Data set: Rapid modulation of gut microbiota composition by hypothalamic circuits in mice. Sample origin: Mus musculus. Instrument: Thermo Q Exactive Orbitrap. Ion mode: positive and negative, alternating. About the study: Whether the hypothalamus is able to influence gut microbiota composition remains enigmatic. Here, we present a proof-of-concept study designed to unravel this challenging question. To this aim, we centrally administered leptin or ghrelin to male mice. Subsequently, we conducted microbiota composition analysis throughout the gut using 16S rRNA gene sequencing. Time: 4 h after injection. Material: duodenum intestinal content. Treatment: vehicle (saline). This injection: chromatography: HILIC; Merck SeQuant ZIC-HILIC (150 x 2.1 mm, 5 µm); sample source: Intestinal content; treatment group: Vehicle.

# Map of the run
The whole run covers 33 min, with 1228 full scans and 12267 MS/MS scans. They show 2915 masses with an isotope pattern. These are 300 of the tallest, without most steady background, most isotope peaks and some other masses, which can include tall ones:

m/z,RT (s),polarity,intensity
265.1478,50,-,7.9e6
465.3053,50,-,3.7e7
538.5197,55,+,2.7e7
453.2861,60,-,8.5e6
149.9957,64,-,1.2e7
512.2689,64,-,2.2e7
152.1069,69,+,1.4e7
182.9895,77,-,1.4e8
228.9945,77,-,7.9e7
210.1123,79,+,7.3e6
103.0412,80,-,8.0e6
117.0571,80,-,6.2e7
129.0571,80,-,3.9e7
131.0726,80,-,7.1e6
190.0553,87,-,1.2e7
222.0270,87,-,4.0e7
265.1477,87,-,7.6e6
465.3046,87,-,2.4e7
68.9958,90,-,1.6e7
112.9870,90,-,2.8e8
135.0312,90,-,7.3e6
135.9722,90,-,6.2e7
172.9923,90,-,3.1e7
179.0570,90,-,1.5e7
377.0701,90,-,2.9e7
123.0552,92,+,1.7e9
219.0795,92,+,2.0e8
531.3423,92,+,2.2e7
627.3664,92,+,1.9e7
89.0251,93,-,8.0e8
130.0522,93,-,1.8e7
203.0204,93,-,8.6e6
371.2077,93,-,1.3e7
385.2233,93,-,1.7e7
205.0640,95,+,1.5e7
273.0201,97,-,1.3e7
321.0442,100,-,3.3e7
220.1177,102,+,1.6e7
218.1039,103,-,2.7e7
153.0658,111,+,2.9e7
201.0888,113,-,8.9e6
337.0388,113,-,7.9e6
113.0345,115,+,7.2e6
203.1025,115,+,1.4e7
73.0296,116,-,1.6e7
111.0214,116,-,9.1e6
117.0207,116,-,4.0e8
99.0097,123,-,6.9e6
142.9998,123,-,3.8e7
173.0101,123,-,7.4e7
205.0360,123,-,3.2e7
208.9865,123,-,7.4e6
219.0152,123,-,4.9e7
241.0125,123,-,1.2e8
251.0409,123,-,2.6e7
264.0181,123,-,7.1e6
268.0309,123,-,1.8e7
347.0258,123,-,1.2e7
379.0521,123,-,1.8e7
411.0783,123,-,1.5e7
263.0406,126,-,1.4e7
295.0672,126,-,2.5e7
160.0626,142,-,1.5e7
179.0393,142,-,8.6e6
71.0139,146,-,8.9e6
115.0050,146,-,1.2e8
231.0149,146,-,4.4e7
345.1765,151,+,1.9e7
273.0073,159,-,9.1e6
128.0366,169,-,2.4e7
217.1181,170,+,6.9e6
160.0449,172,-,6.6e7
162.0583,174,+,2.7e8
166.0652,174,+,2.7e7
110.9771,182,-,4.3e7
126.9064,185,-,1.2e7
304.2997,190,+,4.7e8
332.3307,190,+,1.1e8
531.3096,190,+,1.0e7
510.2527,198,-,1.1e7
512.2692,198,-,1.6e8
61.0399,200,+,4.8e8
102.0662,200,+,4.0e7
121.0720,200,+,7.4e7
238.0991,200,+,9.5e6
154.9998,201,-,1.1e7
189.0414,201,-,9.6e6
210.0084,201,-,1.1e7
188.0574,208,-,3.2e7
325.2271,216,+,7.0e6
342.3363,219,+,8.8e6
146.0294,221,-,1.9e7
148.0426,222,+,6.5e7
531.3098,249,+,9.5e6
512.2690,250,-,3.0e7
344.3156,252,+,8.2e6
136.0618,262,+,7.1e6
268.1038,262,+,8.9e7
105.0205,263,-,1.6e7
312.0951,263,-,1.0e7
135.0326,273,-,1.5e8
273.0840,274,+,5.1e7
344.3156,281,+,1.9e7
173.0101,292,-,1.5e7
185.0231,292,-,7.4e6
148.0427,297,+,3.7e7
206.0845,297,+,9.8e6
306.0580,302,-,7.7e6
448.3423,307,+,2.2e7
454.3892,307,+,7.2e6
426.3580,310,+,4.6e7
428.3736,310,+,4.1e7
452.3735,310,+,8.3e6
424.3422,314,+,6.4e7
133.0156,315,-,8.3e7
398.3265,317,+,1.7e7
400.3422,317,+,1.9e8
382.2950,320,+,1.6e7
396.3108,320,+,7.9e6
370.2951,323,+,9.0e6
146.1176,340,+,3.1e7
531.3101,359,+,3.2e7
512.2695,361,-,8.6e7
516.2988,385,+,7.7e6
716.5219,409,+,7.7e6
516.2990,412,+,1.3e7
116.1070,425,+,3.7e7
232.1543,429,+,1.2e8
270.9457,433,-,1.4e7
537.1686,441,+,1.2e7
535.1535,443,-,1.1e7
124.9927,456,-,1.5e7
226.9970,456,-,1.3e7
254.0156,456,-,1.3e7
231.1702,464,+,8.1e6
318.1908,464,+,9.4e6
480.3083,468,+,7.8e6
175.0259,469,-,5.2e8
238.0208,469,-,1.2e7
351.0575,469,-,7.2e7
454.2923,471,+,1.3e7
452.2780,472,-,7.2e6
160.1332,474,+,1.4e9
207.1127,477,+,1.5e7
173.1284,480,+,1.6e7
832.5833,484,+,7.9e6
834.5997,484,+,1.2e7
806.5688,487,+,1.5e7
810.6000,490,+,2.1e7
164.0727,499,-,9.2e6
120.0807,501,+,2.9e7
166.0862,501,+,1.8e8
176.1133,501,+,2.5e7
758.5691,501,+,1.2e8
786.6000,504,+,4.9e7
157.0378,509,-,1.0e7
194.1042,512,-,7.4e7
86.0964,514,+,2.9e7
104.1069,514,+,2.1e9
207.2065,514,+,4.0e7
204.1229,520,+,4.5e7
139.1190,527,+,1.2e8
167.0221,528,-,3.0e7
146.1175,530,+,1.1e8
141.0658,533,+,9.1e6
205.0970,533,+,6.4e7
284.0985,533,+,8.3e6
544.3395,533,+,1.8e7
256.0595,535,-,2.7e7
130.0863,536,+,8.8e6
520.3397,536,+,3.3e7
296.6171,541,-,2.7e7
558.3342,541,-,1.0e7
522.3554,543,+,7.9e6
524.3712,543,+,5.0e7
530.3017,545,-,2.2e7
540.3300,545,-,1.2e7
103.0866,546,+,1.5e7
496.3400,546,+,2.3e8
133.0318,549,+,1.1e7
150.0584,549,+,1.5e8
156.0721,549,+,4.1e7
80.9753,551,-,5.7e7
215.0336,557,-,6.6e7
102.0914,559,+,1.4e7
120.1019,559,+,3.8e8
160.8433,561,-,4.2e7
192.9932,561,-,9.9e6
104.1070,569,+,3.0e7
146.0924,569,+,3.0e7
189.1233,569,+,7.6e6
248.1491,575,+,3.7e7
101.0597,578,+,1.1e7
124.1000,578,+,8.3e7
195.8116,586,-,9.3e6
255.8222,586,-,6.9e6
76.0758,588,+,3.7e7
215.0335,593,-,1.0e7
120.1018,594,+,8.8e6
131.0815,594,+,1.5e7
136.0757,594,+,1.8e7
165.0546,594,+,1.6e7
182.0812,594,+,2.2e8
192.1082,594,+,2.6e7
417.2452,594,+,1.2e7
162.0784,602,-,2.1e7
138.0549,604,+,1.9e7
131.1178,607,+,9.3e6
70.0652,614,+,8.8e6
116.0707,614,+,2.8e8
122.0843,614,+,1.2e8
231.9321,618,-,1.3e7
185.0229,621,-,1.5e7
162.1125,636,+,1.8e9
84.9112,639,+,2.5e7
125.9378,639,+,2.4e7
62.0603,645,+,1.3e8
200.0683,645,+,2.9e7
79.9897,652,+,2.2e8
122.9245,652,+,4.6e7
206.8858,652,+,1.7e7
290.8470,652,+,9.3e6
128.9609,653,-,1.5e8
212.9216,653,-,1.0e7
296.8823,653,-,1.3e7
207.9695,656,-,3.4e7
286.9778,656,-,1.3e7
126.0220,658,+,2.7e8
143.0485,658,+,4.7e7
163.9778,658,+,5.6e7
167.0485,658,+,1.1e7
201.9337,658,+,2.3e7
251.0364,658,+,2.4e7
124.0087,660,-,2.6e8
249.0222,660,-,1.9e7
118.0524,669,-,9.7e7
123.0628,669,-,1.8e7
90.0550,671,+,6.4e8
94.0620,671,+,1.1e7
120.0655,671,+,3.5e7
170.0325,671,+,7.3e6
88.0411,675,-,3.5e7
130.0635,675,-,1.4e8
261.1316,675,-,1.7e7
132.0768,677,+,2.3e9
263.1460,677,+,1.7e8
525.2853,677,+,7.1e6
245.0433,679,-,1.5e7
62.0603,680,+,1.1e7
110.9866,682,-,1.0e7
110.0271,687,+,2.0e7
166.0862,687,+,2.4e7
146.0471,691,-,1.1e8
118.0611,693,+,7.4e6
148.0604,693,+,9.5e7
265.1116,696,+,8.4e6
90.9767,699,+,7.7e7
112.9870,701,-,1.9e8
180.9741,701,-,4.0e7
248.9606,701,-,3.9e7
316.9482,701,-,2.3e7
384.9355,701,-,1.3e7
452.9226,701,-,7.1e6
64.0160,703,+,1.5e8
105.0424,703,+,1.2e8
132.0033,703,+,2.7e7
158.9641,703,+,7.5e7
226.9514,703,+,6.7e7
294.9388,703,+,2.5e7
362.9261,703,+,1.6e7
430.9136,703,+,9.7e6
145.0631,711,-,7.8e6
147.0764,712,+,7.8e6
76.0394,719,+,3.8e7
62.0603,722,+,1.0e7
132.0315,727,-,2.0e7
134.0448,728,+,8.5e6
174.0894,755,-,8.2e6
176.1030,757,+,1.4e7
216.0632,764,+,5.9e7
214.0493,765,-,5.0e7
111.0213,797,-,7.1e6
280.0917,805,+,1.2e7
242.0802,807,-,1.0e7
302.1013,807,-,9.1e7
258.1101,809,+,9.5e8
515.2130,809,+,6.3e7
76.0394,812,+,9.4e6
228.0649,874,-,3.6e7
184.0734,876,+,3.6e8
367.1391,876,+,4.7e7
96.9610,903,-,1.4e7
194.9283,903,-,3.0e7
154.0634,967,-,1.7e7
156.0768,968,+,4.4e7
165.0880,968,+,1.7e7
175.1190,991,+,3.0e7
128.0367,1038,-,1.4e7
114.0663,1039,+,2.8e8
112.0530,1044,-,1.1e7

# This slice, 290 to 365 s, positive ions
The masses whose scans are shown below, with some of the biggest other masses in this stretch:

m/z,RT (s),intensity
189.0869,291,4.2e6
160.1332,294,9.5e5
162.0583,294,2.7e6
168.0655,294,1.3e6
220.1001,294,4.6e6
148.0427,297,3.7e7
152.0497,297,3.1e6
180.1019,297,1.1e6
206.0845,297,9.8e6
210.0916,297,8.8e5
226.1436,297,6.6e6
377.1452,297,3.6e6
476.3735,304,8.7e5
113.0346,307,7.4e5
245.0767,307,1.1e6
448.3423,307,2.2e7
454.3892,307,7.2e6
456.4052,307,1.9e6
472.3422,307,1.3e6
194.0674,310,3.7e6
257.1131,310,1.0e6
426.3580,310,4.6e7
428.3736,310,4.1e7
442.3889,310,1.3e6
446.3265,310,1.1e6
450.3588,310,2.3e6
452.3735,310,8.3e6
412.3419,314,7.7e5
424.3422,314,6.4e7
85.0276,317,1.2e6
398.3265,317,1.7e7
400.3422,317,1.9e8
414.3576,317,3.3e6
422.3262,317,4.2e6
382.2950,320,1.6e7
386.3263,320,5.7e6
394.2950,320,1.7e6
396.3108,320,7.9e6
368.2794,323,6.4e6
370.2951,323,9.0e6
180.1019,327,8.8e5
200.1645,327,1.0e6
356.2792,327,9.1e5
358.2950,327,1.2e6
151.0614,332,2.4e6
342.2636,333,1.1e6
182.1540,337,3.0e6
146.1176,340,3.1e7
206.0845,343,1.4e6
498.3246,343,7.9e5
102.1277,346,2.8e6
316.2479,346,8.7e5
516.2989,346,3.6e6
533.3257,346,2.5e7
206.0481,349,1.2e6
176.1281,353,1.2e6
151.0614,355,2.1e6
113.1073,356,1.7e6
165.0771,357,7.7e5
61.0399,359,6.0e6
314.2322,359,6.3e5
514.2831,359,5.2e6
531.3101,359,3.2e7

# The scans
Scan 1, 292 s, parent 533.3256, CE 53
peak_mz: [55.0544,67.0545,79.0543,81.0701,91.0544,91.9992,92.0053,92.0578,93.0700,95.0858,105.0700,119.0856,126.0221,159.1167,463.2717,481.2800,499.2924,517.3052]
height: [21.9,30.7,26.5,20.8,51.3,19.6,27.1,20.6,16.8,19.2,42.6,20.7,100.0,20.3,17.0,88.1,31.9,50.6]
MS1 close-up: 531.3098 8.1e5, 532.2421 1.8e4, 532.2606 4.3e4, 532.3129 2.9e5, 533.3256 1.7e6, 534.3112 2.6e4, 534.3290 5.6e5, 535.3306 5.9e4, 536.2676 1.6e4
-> Ion formula probably C26H49N2O7S+. Confidence 0.71.
Possible structures for C26H45NO7S [M+NH4]+ (probability): taurohyocholic acid, CC(CCC(=O)NCCS(=O)(=O)O)C1CCC2C3C(O)C(O)C4CC(O)CCC4(C)C3CCC12C (0.08); Taurocholic acid, CC(CCC(=O)NCCS(=O)(=O)O)C1CCC2C3C(O)CC4CC(O)CCC4(C)C3CC(O)C12C (0.05); other (0.87)
Peak assignments: m/z 55.0544 C4H7+; m/z 67.0545 C5H7+; m/z 79.0543 C6H7+; m/z 81.0701 C6H9+; m/z 91.0544 C7H7+; m/z 93.0700 C7H9+; m/z 95.0858 C7H11+; m/z 105.0700 C8H9+; m/z 119.0856 C9H11+; m/z 126.0221 C2H8NO3S+; m/z 159.1167 C12H15+; m/z 463.2717 C23H43O7S+ loss of C3H6N2

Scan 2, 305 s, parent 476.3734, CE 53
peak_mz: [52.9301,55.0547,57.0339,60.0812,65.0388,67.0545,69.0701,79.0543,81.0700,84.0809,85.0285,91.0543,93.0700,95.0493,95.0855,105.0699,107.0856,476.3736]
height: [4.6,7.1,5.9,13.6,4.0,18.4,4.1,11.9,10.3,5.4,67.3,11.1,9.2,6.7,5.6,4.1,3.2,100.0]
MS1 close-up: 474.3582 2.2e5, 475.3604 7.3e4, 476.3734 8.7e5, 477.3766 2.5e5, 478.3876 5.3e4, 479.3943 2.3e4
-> The ion is C29H50NO4+. Confidence 1.00.
Peak assignments: m/z 55.0547 C4H7+; m/z 57.0339 C3H5O+; m/z 60.0812 C3H10N+; m/z 65.0388 C5H5+; m/z 67.0545 C5H7+; m/z 69.0701 C5H9+; m/z 79.0543 C6H7+; m/z 81.0700 C6H9+; m/z 84.0809 C5H10N+; m/z 85.0285 C4H5O2+; m/z 91.0543 C7H7+; m/z 93.0700 C7H9+; m/z 95.0493 C6H7O+; m/z 95.0855 C7H11+; m/z 105.0699 C8H9+; m/z 107.0856 C8H11+; m/z 476.3736 precursor

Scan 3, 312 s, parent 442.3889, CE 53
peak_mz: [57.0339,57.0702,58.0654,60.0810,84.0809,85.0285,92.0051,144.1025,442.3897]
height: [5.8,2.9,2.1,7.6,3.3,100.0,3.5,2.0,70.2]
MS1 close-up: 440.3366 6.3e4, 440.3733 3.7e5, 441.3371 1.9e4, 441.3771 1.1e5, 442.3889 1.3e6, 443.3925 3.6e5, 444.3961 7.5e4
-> The ion is C26H52NO4+. Confidence 1.00. Class: Fatty Acyls.
Peak assignments: m/z 57.0339 C3H5O+; m/z 60.0810 C3H10N+; m/z 85.0285 C4H5O2+; m/z 442.3897 precursor

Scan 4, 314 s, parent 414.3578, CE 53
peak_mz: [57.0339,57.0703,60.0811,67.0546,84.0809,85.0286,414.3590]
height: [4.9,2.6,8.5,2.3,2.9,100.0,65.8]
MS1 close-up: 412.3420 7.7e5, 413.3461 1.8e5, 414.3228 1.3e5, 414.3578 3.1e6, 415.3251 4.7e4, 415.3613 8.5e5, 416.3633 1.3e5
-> The ion is C24H48NO4+. Confidence 1.00.
Peak assignments: m/z 57.0339 C3H5O+; m/z 60.0811 C3H10N+; m/z 85.0286 C4H5O2+; m/z 414.3590 precursor

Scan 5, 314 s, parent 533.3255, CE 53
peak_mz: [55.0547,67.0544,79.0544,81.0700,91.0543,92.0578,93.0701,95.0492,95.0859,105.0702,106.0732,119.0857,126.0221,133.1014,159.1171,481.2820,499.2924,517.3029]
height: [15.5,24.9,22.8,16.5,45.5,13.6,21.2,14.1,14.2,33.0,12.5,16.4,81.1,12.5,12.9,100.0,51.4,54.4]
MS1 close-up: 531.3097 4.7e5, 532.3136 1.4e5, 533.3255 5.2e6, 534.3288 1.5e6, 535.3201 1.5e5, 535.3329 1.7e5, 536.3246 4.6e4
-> Ion formula probably C26H49N2O7S+. Confidence 0.71.
Peak assignments: m/z 55.0547 C4H7+; m/z 67.0544 C5H7+; m/z 79.0544 C6H7+; m/z 81.0700 C6H9+; m/z 91.0543 C7H7+; m/z 93.0701 C7H9+; m/z 95.0492 C6H7O+; m/z 95.0859 C7H11+; m/z 105.0702 C8H9+; m/z 119.0857 C9H11+; m/z 126.0221 C2H8NO3S+; m/z 133.1014 C10H13+; m/z 159.1171 C12H15+

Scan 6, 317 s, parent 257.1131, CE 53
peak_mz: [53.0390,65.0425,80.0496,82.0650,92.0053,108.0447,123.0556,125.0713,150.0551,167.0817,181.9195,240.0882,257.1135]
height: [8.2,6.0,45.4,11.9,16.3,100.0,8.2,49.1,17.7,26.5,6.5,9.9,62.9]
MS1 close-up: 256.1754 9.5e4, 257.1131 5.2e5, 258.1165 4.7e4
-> C11H17N2O5+; most likely C11H16N2O5 as [M+H]+. No structure assigned. Confidence 0.70.
Possible structures for C11H16N2O5 [M+H]+ (probability): 1-(beta-Ribofuranosyl)-1,4-dihydronicotinamide, NC(=O)C1=CN(C2OC(CO)C(O)C2O)C=CC1 (0.28); other (0.72)
Peak assignments: m/z 53.0390 C4H5+; m/z 80.0496 C5H6N+; m/z 82.0650 C5H8N+; m/z 108.0447 C6H6NO+; m/z 123.0556 C6H7N2O+; m/z 125.0713 C6H9N2O+; m/z 150.0551 C8H8NO2+; m/z 167.0817 C8H11N2O2+ loss of C3H6O3; m/z 257.1135 precursor

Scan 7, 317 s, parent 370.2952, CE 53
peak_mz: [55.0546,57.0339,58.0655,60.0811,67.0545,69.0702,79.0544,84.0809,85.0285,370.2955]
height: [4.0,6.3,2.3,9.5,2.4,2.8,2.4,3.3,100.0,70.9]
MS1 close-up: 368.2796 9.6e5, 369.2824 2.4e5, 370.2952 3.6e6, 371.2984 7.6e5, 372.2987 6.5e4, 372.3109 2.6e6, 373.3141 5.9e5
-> Fragments are those of a acylcarnitine. Mass fits CAR 14:1, C21H39NO4, as [M+H]+.
Peak assignments: m/z 57.0339 C3H5O+; m/z 60.0811 C3H10N+; m/z 85.0285 C4H5O2+; m/z 370.2955 precursor

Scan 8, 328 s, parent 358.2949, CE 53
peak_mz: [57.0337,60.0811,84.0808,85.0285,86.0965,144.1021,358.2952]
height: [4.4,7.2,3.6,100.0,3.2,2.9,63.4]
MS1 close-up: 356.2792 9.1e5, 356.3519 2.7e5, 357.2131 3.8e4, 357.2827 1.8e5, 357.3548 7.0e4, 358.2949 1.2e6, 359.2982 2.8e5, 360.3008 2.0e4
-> The ion is C20H40NO4+. Confidence 1.00. Class: Fatty Acyls.
Peak assignments: m/z 57.0337 C3H5O+; m/z 60.0811 C3H10N+; m/z 85.0285 C4H5O2+; m/z 358.2952 precursor

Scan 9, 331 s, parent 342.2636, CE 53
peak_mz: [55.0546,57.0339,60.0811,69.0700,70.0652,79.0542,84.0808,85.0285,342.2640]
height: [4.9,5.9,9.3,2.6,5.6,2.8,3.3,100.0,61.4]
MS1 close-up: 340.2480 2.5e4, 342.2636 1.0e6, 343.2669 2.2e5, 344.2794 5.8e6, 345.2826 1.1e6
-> The ion is C19H36NO4+. Confidence 1.00. Class: Fatty Acyls.
Peak assignments: m/z 55.0546 C4H7+; m/z 57.0339 C3H5O+; m/z 60.0811 C3H10N+; m/z 70.0652 C4H8N+; m/z 85.0285 C4H5O2+; m/z 342.2640 precursor

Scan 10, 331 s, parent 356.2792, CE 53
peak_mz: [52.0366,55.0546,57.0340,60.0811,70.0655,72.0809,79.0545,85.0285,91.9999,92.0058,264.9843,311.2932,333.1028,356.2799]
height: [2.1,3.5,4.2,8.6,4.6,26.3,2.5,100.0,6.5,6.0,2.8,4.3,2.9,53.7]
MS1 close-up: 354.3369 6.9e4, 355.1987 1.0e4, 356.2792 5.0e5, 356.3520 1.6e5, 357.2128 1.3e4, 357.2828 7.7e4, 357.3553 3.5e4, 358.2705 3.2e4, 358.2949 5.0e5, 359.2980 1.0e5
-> The ion is C20H38NO4+. Confidence 1.00.
Peak assignments: m/z 57.0340 C3H5O+; m/z 60.0811 C3H10N+; m/z 70.0655 C4H8N+; m/z 72.0809 C4H10N+; m/z 85.0285 C4H5O2+; m/z 356.2799 precursor

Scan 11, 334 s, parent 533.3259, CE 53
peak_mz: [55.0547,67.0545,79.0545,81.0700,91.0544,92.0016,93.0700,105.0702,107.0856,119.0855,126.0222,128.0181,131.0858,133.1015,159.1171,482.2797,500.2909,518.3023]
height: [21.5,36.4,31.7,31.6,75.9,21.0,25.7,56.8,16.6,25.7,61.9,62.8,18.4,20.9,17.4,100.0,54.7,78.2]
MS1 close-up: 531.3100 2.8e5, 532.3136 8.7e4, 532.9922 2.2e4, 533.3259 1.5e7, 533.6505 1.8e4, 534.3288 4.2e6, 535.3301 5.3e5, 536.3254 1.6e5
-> Ion formula probably C26H49N2O7S+. Confidence 0.53.
Peak assignments: m/z 55.0547 C4H7+; m/z 67.0545 C5H7+; m/z 79.0545 C6H7+; m/z 81.0700 C6H9+; m/z 91.0544 C7H7+; m/z 93.0700 C7H9+; m/z 105.0702 C8H9+; m/z 107.0856 C8H11+; m/z 119.0855 C9H11+; m/z 126.0222 C2H8NO3S+; m/z 131.0858 C10H11+; m/z 133.1015 C10H13+; m/z 159.1171 C12H15+; m/z 500.2909 C25H44N2O6S+•; m/z 518.3023 C25H46N2O7S+•

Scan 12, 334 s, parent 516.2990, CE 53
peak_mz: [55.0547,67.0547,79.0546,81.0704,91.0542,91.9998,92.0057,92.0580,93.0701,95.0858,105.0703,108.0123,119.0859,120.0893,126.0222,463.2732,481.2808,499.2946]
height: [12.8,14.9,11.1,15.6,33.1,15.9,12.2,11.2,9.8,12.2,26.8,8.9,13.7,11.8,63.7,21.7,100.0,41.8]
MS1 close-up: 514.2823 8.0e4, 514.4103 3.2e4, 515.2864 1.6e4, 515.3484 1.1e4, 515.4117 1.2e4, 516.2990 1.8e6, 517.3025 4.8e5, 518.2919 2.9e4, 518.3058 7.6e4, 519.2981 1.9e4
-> The ion is C26H46NO7S+. Confidence 0.92. Class: Steroids and steroid derivatives.
Peak assignments: m/z 55.0547 C4H7+; m/z 67.0547 C5H7+; m/z 79.0546 C6H7+; m/z 81.0704 C6H9+; m/z 91.0542 C7H7+; m/z 93.0701 C7H9+; m/z 95.0858 C7H11+; m/z 105.0703 C8H9+; m/z 108.0123 C2H6NO2S+; m/z 119.0859 C9H11+; m/z 126.0222 C2H8NO3S+; m/z 463.2732 C23H43O7S+ loss of C3H3N

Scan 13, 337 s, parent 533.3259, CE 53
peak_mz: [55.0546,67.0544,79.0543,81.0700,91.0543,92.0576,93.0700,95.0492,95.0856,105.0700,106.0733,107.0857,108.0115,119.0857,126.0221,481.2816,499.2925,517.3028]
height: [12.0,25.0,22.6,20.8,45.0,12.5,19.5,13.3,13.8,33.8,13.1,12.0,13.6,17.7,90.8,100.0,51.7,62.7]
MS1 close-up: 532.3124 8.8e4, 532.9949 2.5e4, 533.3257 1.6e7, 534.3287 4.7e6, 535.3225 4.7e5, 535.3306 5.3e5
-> Ion formula probably C26H49N2O7S+. Confidence 0.71.
Peak assignments: m/z 55.0546 C4H7+; m/z 67.0544 C5H7+; m/z 79.0543 C6H7+; m/z 81.0700 C6H9+; m/z 91.0543 C7H7+; m/z 93.0700 C7H9+; m/z 95.0492 C6H7O+; m/z 95.0856 C7H11+; m/z 105.0700 C8H9+; m/z 107.0857 C8H11+; m/z 108.0115 C2H6NO2S+; m/z 119.0857 C9H11+; m/z 126.0221 C2H8NO3S+

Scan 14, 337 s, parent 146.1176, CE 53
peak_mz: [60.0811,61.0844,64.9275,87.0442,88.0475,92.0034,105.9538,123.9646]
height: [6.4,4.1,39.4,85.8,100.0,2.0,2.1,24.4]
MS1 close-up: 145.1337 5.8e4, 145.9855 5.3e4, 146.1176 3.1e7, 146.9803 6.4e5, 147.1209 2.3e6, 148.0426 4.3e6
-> The ion is C7H16NO2+. Some main peaks are unassigned, so the spectrum may be mixed.

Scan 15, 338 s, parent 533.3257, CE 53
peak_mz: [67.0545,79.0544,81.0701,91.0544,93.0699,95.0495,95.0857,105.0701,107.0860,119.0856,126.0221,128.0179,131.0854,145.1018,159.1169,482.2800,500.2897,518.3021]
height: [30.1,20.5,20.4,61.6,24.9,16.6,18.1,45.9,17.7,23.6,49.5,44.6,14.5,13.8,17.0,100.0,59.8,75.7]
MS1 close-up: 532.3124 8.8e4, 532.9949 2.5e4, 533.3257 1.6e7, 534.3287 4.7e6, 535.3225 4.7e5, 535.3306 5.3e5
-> Ion formula probably C26H49N2O7S+. Confidence 0.53.
Peak assignments: m/z 67.0545 C5H7+; m/z 79.0544 C6H7+; m/z 81.0701 C6H9+; m/z 91.0544 C7H7+; m/z 93.0699 C7H9+; m/z 95.0495 C6H7O+; m/z 95.0857 C7H11+; m/z 105.0701 C8H9+; m/z 107.0860 C8H11+; m/z 119.0856 C9H11+; m/z 126.0221 C2H8NO3S+; m/z 131.0854 C10H11+; m/z 145.1018 C11H13+; m/z 159.1169 C12H15+; m/z 518.3021 C25H46N2O7S+•

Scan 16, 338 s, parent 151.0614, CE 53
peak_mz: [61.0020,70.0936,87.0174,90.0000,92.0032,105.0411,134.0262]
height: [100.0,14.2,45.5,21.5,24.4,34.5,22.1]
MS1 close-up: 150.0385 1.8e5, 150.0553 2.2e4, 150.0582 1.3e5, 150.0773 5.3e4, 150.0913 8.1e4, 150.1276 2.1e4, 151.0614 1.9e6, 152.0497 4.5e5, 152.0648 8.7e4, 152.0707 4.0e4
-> The ion is C6H7N4O+. A better scan would help confirm this. Some main peaks are unassigned, so the spectrum may be mixed.

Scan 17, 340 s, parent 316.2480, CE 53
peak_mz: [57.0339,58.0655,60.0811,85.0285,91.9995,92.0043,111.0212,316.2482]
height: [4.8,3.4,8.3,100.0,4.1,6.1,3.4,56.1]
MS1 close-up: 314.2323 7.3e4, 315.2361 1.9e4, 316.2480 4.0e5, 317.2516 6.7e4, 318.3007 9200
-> The ion is C17H34NO4+. Confidence 1.00. Class: Fatty Acyls.
Peak assignments: m/z 57.0339 C3H5O+; m/z 60.0811 C3H10N+; m/z 85.0285 C4H5O2+; m/z 316.2482 precursor

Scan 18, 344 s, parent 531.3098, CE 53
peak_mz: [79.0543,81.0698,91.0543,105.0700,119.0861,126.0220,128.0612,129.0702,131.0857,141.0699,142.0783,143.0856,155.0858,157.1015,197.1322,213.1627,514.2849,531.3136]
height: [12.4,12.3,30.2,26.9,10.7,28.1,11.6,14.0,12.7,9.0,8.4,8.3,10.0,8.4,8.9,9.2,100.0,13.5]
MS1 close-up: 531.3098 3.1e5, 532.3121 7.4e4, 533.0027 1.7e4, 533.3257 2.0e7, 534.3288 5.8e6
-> Ion formula probably C26H47N2O7S+. This ion alone may not settle the call. Confidence 0.72.
Peak assignments: m/z 79.0543 C6H7+; m/z 81.0698 C6H9+; m/z 91.0543 C7H7+; m/z 105.0700 C8H9+; m/z 119.0861 C9H11+; m/z 126.0220 C2H8NO3S+; m/z 129.0702 C10H9+; m/z 131.0857 C10H11+; m/z 141.0699 C11H9+; m/z 143.0856 C11H11+; m/z 155.0858 C12H11+; m/z 157.1015 C12H13+; m/z 197.1322 C15H17+; m/z 514.2849 C26H44NO7S+ loss of NH3; m/z 531.3136 precursor

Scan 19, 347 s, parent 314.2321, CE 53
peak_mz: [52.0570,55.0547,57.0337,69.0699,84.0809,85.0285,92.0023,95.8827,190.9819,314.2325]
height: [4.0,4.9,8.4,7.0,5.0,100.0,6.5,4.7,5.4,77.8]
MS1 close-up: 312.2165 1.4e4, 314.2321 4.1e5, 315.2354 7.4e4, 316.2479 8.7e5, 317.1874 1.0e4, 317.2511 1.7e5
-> The ion is C17H32NO4+. Confidence 1.00.
Peak assignments: m/z 55.0547 C4H7+; m/z 57.0337 C3H5O+; m/z 69.0699 C5H9+; m/z 84.0809 C5H10N+; m/z 85.0285 C4H5O2+; m/z 314.2325 precursor

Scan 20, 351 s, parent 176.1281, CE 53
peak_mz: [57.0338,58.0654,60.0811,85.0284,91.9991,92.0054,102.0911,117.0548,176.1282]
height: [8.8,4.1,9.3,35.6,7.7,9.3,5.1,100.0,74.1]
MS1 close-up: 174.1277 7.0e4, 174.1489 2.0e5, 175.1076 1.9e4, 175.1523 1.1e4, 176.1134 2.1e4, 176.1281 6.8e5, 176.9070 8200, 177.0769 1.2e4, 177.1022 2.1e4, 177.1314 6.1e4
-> C8H18NO3+; most likely C8H18NO3 as [M]+. No structure assigned. Confidence 0.81.
Possible structures for C8H18NO3 [M]+ (probability): [(2R)-2-hydroxy-4-methoxy-4-oxobutyl]-trimethylazanium, COC(=O)CC(O)C[N+](C)(C)C (0.49); other (0.51)
Peak assignments: m/z 57.0338 C3H5O+; m/z 58.0654 C3H8N+; m/z 60.0811 C3H10N+; m/z 85.0284 C4H5O2+; m/z 102.0911 C5H12NO+ loss of C3H6O2; m/z 117.0548 C5H9O3+ loss of C3H9N; m/z 176.1282 precursor

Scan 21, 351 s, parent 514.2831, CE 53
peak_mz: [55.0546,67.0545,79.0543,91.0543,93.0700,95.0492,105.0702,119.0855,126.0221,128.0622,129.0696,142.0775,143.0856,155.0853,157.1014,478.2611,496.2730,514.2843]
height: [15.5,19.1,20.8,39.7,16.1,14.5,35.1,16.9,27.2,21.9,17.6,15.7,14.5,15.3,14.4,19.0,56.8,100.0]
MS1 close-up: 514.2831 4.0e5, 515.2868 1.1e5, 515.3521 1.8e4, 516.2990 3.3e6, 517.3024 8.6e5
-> Appears at about the same time as scan 18, which has this ion among its fragments, so it may be a piece broken off in the ion source. Without that clue: [M+H]+ of C26H43NO7S; a weak lead is CC(CCC(=O)NCCS(=O)(=O)O)C1CCC2C3C(O)CC4CC(O)CCC4(C)C3CC(=O)C12C or something close to it. Confidence 0.53. Class: Steroids and steroid derivatives.
Peak assignments: m/z 55.0546 C4H7+; m/z 67.0545 C5H7+; m/z 79.0543 C6H7+; m/z 91.0543 C7H7+; m/z 93.0700 C7H9+; m/z 95.0492 C6H7O+; m/z 105.0702 C8H9+; m/z 119.0855 C9H11+; m/z 126.0221 C2H8NO3S+; m/z 128.0622 C10H8+•; m/z 129.0696 C10H9+; m/z 142.0775 C11H10+•; m/z 143.0856 C11H11+; m/z 155.0853 C12H11+; m/z 157.1014 C12H13+; m/z 496.2730 C26H42NO6S+ loss of H2O; m/z 514.2843 precursor

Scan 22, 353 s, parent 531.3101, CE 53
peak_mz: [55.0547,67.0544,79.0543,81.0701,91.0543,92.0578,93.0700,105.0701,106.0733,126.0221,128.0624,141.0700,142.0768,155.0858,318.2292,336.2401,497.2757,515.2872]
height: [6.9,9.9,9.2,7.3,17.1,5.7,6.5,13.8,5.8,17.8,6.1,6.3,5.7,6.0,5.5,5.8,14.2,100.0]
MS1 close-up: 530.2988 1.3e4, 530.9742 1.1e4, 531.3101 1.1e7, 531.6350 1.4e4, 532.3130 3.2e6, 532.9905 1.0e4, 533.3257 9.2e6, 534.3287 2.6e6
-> Comes out with scan 21, and the two masses fit one molecule, C26H43NO7S, as [M+H]+ there and [M+NH4]+ here. The ion is then C26H47N2O7S+.

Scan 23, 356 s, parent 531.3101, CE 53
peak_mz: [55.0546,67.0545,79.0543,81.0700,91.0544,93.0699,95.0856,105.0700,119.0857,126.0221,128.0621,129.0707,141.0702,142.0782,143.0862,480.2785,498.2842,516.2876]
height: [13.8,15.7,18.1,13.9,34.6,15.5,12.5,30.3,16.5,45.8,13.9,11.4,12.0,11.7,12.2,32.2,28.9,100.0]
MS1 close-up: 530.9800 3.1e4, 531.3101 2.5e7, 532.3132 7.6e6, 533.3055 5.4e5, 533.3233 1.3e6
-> Comes out with scan 21, and the two masses fit one molecule, C26H43NO7S, as [M+H]+ there and [M+NH4]+ here. The ion is then C26H47N2O7S+.
Peak assignments: m/z 55.0546 C4H7+; m/z 67.0545 C5H7+; m/z 79.0543 C6H7+; m/z 81.0700 C6H9+; m/z 91.0544 C7H7+; m/z 93.0699 C7H9+; m/z 95.0856 C7H11+; m/z 105.0700 C8H9+; m/z 119.0857 C9H11+; m/z 126.0221 C2H8NO3S+; m/z 128.0621 C10H8+•; m/z 129.0707 C10H9+; m/z 141.0702 C11H9+; m/z 142.0782 C11H10+•; m/z 143.0862 C11H11+; m/z 516.2876 C25H44N2O7S+•

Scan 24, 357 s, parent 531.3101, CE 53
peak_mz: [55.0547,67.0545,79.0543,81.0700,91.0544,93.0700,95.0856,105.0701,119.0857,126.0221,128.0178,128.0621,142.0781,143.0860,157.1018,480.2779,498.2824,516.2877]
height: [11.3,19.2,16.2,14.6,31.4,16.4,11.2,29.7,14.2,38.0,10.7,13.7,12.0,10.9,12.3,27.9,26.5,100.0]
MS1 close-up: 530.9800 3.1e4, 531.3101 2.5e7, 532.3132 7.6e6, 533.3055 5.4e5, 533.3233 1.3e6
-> Appears at about the same time as scan 21, and together they fit one molecule, C26H43NO7S, as [M+H]+ there and [M+NH4]+ here. The ion is then C26H47N2O7S+.
Peak assignments: m/z 55.0547 C4H7+; m/z 67.0545 C5H7+; m/z 79.0543 C6H7+; m/z 81.0700 C6H9+; m/z 91.0544 C7H7+; m/z 93.0700 C7H9+; m/z 95.0856 C7H11+; m/z 105.0701 C8H9+; m/z 119.0857 C9H11+; m/z 126.0221 C2H8NO3S+; m/z 128.0621 C10H8+•; m/z 142.0781 C11H10+•; m/z 143.0860 C11H11+; m/z 157.1018 C12H13+; m/z 516.2877 C25H44N2O7S+•

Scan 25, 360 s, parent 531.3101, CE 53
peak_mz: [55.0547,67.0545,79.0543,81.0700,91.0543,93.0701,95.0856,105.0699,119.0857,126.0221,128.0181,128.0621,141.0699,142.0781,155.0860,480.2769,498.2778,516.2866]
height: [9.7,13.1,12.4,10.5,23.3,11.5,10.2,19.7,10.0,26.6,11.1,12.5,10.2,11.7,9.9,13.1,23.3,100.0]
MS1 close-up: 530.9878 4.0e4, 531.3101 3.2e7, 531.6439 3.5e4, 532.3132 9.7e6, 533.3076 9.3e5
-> Comes out with scan 21, and the two masses fit one molecule, C26H43NO7S, as [M+H]+ there and [M+NH4]+ here. So this ion is probably C26H47N2O7S+.
Peak assignments: m/z 55.0547 C4H7+; m/z 67.0545 C5H7+; m/z 79.0543 C6H7+; m/z 81.0700 C6H9+; m/z 91.0543 C7H7+; m/z 93.0701 C7H9+; m/z 95.0856 C7H11+; m/z 105.0699 C8H9+; m/z 119.0857 C9H11+; m/z 126.0221 C2H8NO3S+; m/z 128.0181 CH6NO6+; m/z 128.0621 C10H8+•; m/z 141.0699 C11H9+; m/z 142.0781 C11H10+•; m/z 155.0860 C12H11+; m/z 498.2778 C25H42N2O6S+•; m/z 516.2866 C25H44N2O7S+•

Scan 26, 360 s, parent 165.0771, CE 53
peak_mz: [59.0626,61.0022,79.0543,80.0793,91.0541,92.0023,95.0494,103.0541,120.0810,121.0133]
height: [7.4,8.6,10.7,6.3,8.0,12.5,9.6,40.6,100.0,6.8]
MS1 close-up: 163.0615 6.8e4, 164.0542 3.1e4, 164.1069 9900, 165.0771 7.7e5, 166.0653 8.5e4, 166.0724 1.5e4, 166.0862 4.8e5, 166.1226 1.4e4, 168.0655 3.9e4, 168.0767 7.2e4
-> The ion is C7H9N4O+. A better scan would help confirm this. Some main peaks are unassigned, so the spectrum may be mixed.

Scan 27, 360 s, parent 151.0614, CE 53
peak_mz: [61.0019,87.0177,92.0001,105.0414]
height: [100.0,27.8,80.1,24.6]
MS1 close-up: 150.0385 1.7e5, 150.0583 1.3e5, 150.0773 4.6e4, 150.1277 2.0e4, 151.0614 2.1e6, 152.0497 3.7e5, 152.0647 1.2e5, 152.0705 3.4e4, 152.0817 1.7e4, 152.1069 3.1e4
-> The ion is C6H7N4O+. A better scan would help confirm this. Some main peaks are unassigned, so the spectrum may be mixed.

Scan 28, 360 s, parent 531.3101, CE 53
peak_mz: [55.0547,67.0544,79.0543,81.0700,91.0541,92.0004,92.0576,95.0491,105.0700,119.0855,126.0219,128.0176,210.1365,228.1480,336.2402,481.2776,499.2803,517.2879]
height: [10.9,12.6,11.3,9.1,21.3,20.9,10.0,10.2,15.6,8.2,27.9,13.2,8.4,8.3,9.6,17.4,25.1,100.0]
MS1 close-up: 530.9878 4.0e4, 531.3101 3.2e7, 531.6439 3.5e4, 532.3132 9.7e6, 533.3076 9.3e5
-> Appears at about the same time as scan 21, and the two masses fit one molecule, C26H43NO7S, as [M+H]+ there and [M+NH4]+ here. The ion is then C26H47N2O7S+.

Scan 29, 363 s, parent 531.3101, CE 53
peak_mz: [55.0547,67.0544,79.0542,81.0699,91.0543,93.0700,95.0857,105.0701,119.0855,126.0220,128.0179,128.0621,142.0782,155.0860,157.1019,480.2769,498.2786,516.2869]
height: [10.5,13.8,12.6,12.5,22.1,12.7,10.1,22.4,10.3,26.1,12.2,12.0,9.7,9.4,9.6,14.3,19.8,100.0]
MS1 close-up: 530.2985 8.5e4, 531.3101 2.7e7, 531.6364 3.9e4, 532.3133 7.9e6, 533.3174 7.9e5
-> This mass peaks at the same time as that of scan 21, and together they fit one molecule, C26H43NO7S, as [M+H]+ there and [M+NH4]+ here. So this ion is probably C26H47N2O7S+.
Peak assignments: m/z 55.0547 C4H7+; m/z 67.0544 C5H7+; m/z 79.0542 C6H7+; m/z 81.0699 C6H9+; m/z 91.0543 C7H7+; m/z 93.0700 C7H9+; m/z 95.0857 C7H11+; m/z 105.0701 C8H9+; m/z 119.0855 C9H11+; m/z 126.0220 C2H8NO3S+; m/z 128.0621 C10H8+•; m/z 155.0860 C12H11+; m/z 157.1019 C12H13+; m/z 516.2869 C25H44N2O7S+•

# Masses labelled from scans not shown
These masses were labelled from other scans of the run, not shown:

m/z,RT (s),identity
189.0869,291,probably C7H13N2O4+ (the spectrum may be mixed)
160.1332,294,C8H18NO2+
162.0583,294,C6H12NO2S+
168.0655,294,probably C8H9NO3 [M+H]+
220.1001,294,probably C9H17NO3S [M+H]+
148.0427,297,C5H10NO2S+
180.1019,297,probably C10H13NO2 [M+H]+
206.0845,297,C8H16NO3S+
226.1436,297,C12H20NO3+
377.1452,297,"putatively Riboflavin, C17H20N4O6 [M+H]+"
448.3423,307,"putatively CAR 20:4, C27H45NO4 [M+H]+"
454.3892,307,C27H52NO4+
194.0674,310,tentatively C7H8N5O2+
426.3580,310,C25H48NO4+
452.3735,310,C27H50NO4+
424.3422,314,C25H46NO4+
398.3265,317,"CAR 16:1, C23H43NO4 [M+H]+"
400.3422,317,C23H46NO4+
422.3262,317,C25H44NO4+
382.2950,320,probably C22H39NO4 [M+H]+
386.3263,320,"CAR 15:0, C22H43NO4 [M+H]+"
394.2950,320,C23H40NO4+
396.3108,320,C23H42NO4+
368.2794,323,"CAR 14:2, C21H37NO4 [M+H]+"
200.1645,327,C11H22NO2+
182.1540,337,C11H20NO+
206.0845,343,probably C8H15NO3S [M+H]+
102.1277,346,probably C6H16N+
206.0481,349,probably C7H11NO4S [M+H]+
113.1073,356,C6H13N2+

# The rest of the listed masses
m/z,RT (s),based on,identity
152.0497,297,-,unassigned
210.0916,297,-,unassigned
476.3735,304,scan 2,C29H50NO4+
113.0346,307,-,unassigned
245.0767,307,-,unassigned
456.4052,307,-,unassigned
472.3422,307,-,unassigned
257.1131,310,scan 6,probably C11H16N2O5 [M+H]+
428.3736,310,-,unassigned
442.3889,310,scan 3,C26H52NO4+
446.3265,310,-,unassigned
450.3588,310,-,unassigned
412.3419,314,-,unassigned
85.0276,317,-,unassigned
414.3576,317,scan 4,C24H48NO4+
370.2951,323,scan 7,"CAR 14:1, C21H39NO4 [M+H]+"
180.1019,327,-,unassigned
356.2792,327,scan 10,C20H38NO4+
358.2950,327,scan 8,C20H40NO4+
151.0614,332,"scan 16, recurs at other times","probably C6H7N4O+ (the spectrum may be mixed) (perhaps background, or a peak's tail)"
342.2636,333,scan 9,C19H36NO4+
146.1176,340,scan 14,probably C7H16NO2+ (the spectrum may be mixed)
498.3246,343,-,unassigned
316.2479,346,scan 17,C17H34NO4+
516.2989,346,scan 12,C26H46NO7S+
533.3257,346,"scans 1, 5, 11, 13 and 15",tentatively C26H49N2O7S+
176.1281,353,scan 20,probably C8H18NO3 [M]+
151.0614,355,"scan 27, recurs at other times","probably C6H7N4O+ (the spectrum may be mixed) (perhaps background, or a peak's tail)"
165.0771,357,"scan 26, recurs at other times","probably C7H9N4O+ (the spectrum may be mixed) (perhaps background, or a peak's tail)"
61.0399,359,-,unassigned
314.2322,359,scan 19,C17H32NO4+
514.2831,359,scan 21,"tentatively CC(CCC(=O)NCCS(=O)(=O)O)C1CCC2C3C(O)CC4CC(O)CCC4(C)C3CC(=O)C12C or an isomer, C26H43NO7S [M+H]+"
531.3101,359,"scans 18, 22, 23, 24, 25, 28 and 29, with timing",probably [M+NH4]+ of the molecule that gives 514.2831 (C26H43NO7S)

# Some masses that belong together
- At 359 s, 2 masses probably come from one molecule, tentatively CC(CCC(=O)NCCS(=O)(=O)O)C1CCC2C3C(O)CC4CC(O)CCC4(C)C3CC(=O)C12C or an isomer (C26H43NO7S): 514.2831 [M+H]+ and 531.3101 [M+NH4]+.